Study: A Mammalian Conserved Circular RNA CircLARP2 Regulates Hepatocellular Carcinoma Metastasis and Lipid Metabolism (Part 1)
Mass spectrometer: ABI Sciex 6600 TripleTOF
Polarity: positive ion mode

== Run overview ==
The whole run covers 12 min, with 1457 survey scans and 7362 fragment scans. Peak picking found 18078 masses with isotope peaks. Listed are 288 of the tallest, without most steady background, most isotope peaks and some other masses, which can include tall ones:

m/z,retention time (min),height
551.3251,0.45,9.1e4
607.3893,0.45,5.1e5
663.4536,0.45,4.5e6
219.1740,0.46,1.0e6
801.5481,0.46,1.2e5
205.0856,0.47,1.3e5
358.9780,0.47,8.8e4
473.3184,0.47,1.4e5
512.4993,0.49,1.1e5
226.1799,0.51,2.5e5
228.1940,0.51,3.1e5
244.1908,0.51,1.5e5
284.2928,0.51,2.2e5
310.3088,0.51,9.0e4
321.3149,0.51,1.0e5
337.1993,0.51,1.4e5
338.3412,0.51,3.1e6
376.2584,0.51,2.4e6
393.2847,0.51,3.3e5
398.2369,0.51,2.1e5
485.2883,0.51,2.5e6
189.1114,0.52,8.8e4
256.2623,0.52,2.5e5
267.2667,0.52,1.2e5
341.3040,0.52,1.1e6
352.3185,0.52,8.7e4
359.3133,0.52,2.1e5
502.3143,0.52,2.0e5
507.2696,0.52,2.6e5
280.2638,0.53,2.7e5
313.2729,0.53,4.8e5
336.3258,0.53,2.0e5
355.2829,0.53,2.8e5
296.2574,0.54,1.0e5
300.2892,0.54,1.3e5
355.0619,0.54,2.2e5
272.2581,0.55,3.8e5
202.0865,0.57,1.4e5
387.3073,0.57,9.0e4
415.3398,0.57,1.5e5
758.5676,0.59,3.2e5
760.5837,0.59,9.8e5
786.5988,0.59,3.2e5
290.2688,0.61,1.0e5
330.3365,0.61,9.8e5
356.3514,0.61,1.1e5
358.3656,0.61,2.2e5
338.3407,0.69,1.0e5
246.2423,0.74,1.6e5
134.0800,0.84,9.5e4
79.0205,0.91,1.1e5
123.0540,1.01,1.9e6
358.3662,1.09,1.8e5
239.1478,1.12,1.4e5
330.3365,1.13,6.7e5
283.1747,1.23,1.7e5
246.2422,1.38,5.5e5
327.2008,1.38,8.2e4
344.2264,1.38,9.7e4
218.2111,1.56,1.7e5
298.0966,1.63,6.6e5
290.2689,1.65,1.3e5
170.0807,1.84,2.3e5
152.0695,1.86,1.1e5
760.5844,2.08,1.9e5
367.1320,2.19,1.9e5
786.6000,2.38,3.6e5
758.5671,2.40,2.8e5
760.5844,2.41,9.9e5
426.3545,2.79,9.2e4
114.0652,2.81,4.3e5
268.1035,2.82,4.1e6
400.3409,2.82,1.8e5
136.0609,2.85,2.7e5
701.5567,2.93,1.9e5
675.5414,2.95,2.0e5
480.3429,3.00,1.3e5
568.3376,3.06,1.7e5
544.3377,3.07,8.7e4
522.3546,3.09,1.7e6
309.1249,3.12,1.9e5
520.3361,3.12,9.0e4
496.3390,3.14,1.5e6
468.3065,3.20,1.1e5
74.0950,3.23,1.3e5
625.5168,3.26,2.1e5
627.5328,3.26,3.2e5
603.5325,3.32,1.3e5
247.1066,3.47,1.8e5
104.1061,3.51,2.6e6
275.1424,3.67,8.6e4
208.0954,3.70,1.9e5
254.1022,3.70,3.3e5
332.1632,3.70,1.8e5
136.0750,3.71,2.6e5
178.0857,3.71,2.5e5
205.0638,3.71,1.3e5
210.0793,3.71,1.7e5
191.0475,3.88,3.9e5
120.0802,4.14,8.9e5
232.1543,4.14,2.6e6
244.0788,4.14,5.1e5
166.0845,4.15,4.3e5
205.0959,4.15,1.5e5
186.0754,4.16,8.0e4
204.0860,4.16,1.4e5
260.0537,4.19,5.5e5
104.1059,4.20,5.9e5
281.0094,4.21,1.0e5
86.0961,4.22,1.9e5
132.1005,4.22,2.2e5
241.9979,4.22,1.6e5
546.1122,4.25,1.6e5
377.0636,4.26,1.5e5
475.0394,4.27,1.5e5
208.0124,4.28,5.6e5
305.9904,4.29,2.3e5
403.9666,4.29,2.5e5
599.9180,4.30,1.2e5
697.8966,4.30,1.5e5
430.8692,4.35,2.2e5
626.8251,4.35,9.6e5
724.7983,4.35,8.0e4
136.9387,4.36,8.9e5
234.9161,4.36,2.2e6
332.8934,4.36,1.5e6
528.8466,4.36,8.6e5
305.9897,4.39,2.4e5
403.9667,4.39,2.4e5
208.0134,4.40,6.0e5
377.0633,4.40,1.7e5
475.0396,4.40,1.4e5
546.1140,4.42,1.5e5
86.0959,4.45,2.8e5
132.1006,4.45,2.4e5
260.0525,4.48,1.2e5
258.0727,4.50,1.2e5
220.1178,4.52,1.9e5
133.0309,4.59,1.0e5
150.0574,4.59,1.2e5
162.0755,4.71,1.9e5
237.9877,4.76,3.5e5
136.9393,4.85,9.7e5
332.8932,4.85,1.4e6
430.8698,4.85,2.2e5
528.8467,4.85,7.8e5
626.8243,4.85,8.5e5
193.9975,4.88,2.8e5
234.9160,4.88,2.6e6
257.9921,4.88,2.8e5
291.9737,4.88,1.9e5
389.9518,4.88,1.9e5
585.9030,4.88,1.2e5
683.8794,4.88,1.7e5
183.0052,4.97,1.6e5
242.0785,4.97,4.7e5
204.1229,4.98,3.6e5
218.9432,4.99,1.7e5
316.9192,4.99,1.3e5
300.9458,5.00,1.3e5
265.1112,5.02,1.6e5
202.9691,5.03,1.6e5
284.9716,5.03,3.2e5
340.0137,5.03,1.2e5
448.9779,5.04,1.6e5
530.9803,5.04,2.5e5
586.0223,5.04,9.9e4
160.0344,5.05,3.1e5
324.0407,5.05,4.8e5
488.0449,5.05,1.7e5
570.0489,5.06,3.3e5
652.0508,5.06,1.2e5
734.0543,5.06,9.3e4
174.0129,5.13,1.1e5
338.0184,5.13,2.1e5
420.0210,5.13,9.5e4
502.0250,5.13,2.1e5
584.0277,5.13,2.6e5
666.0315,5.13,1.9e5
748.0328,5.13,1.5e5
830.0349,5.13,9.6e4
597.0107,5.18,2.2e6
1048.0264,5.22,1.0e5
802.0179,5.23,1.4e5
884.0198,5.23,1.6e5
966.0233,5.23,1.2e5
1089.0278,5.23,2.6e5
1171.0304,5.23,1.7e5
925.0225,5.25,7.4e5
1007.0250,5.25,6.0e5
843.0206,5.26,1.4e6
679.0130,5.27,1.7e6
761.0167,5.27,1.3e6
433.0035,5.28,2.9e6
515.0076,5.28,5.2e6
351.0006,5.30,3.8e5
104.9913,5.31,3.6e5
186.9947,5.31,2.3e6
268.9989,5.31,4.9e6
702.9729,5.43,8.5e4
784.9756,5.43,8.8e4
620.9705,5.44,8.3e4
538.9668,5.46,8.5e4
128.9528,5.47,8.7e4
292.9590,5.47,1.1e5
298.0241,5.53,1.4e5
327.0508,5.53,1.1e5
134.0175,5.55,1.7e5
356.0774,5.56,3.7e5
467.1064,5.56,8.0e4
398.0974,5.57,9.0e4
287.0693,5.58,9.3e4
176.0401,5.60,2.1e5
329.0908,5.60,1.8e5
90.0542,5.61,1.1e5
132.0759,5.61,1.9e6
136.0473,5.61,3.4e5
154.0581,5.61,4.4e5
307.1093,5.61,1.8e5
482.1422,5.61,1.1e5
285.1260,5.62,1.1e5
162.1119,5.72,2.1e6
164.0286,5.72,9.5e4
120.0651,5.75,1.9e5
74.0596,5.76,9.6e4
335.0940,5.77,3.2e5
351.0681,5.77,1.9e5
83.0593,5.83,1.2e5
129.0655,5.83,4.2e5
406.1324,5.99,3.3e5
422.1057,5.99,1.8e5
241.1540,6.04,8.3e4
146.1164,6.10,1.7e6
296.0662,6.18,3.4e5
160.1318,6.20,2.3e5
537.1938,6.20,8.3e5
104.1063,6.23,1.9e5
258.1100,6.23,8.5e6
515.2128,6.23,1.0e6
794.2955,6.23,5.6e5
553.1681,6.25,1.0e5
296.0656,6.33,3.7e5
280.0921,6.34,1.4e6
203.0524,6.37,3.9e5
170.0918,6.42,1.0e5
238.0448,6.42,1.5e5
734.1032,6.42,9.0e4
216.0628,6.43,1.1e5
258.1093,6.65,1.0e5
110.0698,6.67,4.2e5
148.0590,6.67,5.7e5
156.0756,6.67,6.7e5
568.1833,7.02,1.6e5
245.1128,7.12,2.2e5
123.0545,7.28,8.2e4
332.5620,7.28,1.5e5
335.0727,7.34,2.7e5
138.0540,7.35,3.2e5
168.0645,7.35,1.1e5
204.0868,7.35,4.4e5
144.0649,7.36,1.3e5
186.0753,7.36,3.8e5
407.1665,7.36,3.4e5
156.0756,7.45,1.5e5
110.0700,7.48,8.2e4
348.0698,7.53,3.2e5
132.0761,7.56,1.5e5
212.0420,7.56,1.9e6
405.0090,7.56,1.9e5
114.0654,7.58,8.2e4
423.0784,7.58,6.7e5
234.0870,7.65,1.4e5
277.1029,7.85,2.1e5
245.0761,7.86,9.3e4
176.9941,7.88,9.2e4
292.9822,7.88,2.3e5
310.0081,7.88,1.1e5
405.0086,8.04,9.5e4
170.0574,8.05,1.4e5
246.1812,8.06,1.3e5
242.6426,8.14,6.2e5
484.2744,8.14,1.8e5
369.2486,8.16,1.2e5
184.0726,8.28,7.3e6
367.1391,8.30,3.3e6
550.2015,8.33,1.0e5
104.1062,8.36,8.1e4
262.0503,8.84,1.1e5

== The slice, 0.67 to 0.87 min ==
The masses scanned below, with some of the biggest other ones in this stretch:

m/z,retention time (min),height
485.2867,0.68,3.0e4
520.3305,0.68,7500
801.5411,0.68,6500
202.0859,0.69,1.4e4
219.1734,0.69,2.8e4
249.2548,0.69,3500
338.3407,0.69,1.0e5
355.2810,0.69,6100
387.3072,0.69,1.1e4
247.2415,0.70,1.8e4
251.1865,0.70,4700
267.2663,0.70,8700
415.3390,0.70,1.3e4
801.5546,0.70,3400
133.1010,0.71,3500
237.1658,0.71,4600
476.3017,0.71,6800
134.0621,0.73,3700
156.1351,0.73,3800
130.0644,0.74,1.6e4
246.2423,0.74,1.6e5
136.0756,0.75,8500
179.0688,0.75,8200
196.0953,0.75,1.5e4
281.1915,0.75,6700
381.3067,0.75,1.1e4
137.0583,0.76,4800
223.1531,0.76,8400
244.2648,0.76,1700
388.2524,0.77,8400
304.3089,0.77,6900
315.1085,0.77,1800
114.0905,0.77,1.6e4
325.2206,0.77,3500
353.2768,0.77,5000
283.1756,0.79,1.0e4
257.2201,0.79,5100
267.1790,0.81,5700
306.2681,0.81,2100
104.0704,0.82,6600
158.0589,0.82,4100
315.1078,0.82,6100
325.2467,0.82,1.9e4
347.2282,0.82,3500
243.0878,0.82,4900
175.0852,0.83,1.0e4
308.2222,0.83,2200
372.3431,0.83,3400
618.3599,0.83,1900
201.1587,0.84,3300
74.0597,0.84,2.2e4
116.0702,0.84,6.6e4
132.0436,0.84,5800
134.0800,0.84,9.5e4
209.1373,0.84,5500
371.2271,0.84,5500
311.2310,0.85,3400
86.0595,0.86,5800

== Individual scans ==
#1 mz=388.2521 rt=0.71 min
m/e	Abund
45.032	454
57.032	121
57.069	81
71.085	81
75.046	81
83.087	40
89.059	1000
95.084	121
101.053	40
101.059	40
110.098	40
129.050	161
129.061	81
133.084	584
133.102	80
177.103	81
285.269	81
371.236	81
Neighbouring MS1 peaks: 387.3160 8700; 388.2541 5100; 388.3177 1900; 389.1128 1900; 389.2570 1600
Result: Likely Octaethylene glycol, OCCOCCOCCOCCOCCOCCOCCOCCO (C16H34O9, [M+NH4]+). Confidence 0.81. Likely class: Organooxygen compounds. This scan alone may not settle the call.
Chance of each structure for C16H34O9 [M+NH4]+:
Octaethylene glycol, OCCOCCOCCOCCOCCOCCOCCOCCO, p=0.81
other, p=0.19
Peaks:
m/z 45.032 C2H5O+
m/z 57.069 C4H9+
m/z 71.085 C5H11+
m/z 89.059 C4H9O2+
m/z 95.084 C7H11+
m/z 101.059 C5H9O2+
m/z 133.084 C6H13O3+
m/z 133.102 C10H13+

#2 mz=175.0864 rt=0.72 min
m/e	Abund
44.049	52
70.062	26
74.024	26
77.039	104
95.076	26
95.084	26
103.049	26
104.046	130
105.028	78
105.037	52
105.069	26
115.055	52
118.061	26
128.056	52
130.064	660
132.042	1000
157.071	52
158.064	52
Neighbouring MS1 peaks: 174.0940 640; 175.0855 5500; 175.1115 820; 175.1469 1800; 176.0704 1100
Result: The ion is C10H11N2O+. This scan alone may not settle the call. Some main peaks are unassigned, so the spectrum may be mixed.

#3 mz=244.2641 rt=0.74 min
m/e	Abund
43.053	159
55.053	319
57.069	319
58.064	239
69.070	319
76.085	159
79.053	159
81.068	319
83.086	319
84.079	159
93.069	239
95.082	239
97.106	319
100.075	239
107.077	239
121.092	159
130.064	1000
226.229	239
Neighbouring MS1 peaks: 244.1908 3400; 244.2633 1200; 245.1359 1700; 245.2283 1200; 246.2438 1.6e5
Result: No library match. Formula candidates: C15H34NO+ 0.59. Under C15H34NO+: fragment formulas: 84.079 C5H10N+, 83.086 C6H11+, 81.068 C6H9+, 69.070 C5H9+, 58.064 C3H8N+, 57.069 C4H9+, 55.053 C4H7+, 43.053 C3H7+. The spectrum may be mixed.

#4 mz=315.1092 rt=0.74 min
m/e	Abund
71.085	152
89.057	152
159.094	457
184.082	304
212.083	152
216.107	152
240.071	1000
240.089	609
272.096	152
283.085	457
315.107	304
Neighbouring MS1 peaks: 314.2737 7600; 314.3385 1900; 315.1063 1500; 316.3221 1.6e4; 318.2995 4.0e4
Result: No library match. Formula: undetermined. Losses from the precursor: CH4O to 283.085. By mass alone: 71.085 C5H11+. The spectrum may be mixed.

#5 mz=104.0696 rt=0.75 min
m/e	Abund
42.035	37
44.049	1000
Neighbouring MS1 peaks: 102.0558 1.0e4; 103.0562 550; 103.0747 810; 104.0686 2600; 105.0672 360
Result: C4H10NO2+; most likely C4H9NO2 as [M+H]+. No structure assigned. Confidence 0.75.
Chance of each structure for C4H9NO2 [M+H]+:
Dimethylglycine, CN(C)CC(=O)O, p=0.16
N-Ethylglycine, CCNCC(=O)O, p=0.08
Methyl L-alaninate, COC(=O)C(C)N, p=0.05
2-aminobutyric acid, CCC(N)C(=O)O, p=0.05
3-amino-1-hydroxybutan-2-one, CC(N)C(=O)CO, p=0.04
other, p=0.62
Peaks:
m/z 44.049 C2H6N+ loss of C2H4O2

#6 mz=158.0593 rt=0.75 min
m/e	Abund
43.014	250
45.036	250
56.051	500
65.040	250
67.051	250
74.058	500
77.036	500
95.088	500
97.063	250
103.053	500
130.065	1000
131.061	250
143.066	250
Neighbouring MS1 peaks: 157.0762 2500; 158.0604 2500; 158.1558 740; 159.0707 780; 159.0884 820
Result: Tentative composition C10H8NO+. This scan alone may not settle the call. Some main peaks are unassigned, so the spectrum may be mixed.

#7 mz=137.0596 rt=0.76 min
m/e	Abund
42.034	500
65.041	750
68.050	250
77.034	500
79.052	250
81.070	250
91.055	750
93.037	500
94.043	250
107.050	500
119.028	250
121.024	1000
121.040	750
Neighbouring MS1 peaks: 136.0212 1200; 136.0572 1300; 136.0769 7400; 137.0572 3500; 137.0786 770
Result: The ion is C8H9O2+. Possibly formed in the source. Some main peaks are unassigned, so the spectrum may be mixed.

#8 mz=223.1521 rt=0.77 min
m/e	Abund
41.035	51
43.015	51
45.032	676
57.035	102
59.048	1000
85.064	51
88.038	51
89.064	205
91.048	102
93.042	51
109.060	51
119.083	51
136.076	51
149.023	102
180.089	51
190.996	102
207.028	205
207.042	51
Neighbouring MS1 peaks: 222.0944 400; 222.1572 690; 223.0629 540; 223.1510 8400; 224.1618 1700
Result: C10H23O5+; most likely C10H22O5 as [M+H]+. No structure assigned. Confidence 0.92. Likely class: Organooxygen compounds. This scan alone may not settle the call.
Chance of each structure for C10H22O5 [M+H]+:
Tetraglyme, COCCOCCOCCOCCOC, p=0.23
COCCOCCCOCCOCCO (in silico), p=0.04
CC(O)COC(C)COCCOCCO (in silico), p=0.03
other, p=0.70
Peaks:
m/z 45.032 C2H5O+
m/z 57.035 C3H5O+
m/z 59.048 C3H7O+
m/z 85.064 C5H9O+

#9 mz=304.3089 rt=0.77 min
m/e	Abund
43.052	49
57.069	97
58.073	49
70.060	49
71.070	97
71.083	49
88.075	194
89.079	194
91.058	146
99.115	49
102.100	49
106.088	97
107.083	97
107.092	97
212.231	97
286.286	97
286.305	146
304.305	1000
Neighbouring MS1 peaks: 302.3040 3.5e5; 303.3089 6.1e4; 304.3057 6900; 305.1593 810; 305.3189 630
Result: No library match. Formula: undetermined. By mass alone: 88.075 C4H10NO+, 57.069 C4H9+.

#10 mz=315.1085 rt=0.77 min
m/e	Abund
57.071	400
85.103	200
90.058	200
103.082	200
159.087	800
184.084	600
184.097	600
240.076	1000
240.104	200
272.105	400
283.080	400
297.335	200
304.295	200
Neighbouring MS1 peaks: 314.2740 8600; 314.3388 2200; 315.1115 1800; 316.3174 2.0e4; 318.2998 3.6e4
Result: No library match. Formula candidates: C15H15N4O4+ 0.25. Losses from the precursor: CH4O to 283.080, HNCO to 272.105, C2H5NO2 to 240.076. By mass alone: 57.071 C4H9+. The spectrum may be mixed.

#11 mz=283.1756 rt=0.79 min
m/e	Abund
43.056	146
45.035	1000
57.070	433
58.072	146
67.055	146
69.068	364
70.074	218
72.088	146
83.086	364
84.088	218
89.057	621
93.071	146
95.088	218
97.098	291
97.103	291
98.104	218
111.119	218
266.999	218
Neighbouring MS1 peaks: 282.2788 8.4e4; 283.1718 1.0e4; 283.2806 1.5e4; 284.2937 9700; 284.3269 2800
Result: The ion is C12H27O7+. This scan alone may not settle the call. Some main peaks are unassigned, so the spectrum may be mixed.

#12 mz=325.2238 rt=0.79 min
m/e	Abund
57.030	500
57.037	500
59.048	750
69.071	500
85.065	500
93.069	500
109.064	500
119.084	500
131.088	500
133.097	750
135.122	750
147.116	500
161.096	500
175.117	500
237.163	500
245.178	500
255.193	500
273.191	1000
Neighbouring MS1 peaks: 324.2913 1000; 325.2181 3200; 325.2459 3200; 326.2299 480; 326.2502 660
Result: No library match. Formula: undetermined. By mass alone: 69.071 C5H9+, 59.048 C3H7O+.

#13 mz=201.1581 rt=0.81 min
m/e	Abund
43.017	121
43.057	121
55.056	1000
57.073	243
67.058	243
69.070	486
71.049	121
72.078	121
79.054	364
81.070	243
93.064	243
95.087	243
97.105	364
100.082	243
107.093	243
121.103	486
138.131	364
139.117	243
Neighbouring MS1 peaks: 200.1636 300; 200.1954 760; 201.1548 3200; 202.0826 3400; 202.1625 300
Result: Tentative composition C10H21N2O2+. This scan alone may not settle the call. Some main peaks are unassigned, so the spectrum may be mixed.

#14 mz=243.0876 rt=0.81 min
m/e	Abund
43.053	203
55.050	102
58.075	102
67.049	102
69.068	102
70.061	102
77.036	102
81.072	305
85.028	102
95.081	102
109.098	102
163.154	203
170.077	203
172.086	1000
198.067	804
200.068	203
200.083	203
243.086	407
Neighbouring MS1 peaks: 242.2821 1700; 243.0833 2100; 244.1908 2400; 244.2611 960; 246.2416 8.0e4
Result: [M+H]+ of C12H10N4O2; best candidate, uncertain: lumichrome, Cc1cc2nc3[nH]c(=O)[nH]c(=O)c3nc2cc1C. Confidence 0.67. Likely class: Pteridines and derivatives.
Chance of each structure for C12H10N4O2 [M+H]+:
lumichrome, Cc1cc2nc3[nH]c(=O)[nH]c(=O)c3nc2cc1C, p=0.67
other, p=0.33
Peaks:
m/z 85.028 C4H5O2+
m/z 172.086 C10H10N3+ loss of C2HNO2
m/z 198.067 C11H8N3O+ loss of CH3NO
m/z 200.083 C11H10N3O+ loss of HNCO
m/z 243.086 C12H11N4O2+ (precursor)

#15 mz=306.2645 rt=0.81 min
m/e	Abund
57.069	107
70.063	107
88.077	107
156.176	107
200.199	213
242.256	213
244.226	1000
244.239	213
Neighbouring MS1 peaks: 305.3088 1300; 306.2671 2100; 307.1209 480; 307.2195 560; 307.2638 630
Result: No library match. Formula candidates: C16H36NO4+ 0.41. By mass alone: 156.176 C10H22N+, 57.069 C4H9+. The spectrum may be mixed.

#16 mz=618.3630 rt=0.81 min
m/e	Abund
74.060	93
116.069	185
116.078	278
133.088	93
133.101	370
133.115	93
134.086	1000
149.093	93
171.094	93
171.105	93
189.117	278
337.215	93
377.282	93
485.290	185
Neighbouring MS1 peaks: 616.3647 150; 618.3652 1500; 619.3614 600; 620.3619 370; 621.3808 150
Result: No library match. Formula: undetermined. By mass alone: 116.069 C5H10NO2+, 74.060 C3H8NO+.

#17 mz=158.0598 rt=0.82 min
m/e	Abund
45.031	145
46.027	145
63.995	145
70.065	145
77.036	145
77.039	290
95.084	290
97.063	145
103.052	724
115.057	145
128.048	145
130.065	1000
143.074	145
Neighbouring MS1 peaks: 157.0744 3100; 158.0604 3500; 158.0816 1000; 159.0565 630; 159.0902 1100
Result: C10H8NO+; most likely C10H7NO as [M+H]+. No structure assigned.

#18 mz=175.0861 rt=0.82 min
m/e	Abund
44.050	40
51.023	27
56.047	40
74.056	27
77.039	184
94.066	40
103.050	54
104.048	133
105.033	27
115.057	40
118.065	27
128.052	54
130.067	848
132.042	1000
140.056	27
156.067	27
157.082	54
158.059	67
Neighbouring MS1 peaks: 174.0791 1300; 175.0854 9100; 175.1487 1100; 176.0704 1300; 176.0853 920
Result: Appears at about the same time as scan 17, and the two masses fit one molecule, C10H7NO, as [M+H]+ there and [M+NH4]+ here. So this ion is probably C10H11N2O+.

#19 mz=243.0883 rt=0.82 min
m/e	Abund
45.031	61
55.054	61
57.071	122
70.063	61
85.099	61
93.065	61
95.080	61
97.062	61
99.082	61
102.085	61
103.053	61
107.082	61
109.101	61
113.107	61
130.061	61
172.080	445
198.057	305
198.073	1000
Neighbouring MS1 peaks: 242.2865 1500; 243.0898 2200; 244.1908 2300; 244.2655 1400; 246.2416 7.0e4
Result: Tentative composition C12H11N4O2+. This scan alone may not settle the call. Some main peaks are unassigned, so the spectrum may be mixed.

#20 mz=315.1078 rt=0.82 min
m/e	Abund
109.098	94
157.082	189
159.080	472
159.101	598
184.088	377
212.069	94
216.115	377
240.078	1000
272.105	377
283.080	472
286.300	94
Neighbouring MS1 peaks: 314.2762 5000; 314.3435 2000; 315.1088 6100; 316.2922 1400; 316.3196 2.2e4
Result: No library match. Formula candidates: C15H15N4O4+ 0.51. If right, neutral C15H14N4O4, [M+H]+. Under C15H15N4O4+: assigned product ions: 283.080 C14H11N4O3+, 272.105 C14H14N3O3+, 216.115 C12H14N3O+, 184.088 C11H10N3+, 159.080 C11H11O+. Losses from the precursor: CH4O to 283.080, C2H5NO2 to 240.078.

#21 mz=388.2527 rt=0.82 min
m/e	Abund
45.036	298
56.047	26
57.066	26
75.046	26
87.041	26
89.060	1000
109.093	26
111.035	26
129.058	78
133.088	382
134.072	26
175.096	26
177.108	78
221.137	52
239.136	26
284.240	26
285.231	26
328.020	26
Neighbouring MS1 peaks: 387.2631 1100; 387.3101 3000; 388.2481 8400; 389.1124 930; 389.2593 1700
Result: The ion is C16H38NO9+. Confidence 0.99.
Peaks:
m/z 89.060 C4H9O2+

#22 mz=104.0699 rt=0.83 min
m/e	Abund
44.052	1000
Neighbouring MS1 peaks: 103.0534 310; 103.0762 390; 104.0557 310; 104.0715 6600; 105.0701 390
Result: The ion is C4H10NO2+. This scan alone may not settle the call. Some main peaks are unassigned, so the spectrum may be mixed.

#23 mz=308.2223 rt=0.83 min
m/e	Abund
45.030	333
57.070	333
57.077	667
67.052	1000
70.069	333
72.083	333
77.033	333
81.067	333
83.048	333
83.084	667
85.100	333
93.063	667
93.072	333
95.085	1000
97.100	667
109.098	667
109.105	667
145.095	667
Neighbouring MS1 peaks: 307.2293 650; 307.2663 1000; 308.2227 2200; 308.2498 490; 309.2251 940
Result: Tentative composition C18H30NO3+. This spectrum alone may not be enough to confirm it. Some main peaks are unassigned, so the spectrum may be mixed.

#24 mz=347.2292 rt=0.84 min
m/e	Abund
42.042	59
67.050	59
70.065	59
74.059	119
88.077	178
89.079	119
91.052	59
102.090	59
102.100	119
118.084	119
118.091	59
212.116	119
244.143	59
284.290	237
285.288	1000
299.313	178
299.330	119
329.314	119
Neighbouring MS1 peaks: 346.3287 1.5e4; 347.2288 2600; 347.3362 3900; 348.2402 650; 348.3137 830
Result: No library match. Formula: undetermined. By mass alone: 74.059 C3H8NO+, 70.065 C4H8N+. The spectrum may be mixed.

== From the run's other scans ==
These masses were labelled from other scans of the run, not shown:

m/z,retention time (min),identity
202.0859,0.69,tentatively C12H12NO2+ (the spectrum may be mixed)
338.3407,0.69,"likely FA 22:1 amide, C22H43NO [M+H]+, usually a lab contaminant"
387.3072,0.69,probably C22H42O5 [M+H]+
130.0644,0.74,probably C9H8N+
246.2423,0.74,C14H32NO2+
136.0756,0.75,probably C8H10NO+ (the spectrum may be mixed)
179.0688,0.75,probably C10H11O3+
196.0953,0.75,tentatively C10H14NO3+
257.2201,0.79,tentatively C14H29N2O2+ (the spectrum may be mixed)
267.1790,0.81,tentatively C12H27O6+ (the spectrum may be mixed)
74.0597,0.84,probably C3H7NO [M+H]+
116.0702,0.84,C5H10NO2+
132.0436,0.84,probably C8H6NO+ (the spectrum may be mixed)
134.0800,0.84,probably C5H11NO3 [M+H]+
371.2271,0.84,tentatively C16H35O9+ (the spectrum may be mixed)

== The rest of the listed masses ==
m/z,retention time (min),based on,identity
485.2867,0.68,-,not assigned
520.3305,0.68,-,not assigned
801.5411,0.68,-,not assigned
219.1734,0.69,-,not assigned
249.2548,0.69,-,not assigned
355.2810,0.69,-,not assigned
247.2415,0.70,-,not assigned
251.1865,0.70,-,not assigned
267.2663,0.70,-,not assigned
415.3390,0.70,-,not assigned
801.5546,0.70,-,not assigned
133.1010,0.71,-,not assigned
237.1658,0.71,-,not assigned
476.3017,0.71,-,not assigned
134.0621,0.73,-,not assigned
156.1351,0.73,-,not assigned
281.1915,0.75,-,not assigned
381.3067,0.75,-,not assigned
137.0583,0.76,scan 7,probably C8H9O2+ (the spectrum may be mixed)
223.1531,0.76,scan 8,probably C10H22O5 [M+H]+
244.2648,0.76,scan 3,not assigned
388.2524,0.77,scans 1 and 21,"likely Octaethylene glycol, C16H34O9 [M+NH4]+, usually a lab contaminant"
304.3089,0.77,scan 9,not assigned
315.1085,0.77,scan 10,not assigned
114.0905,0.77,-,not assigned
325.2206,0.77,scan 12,not assigned
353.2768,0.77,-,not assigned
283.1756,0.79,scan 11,probably C12H27O7+ (the spectrum may be mixed)
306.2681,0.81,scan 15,not assigned
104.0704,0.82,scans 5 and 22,probably C4H9NO2 [M+H]+
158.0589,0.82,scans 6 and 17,probably C10H7NO [M+H]+
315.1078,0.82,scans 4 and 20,not assigned
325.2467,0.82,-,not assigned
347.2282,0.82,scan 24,not assigned
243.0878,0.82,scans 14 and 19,"tentatively lumichrome, C12H10N4O2 [M+H]+"
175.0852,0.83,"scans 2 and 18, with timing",probably [M+NH4]+ of the molecule that gives 158.0589 (C10H7NO)
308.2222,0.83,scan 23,tentatively C18H30NO3+ (the spectrum may be mixed)
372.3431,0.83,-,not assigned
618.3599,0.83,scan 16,not assigned
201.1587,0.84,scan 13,tentatively C10H21N2O2+ (the spectrum may be mixed)
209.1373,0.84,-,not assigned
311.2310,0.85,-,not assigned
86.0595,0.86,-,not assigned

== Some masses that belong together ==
- At 0.82 min, 2 masses probably come from one molecule, C10H7NO: 158.0589 [M+H]+ and 175.0852 [M+NH4]+.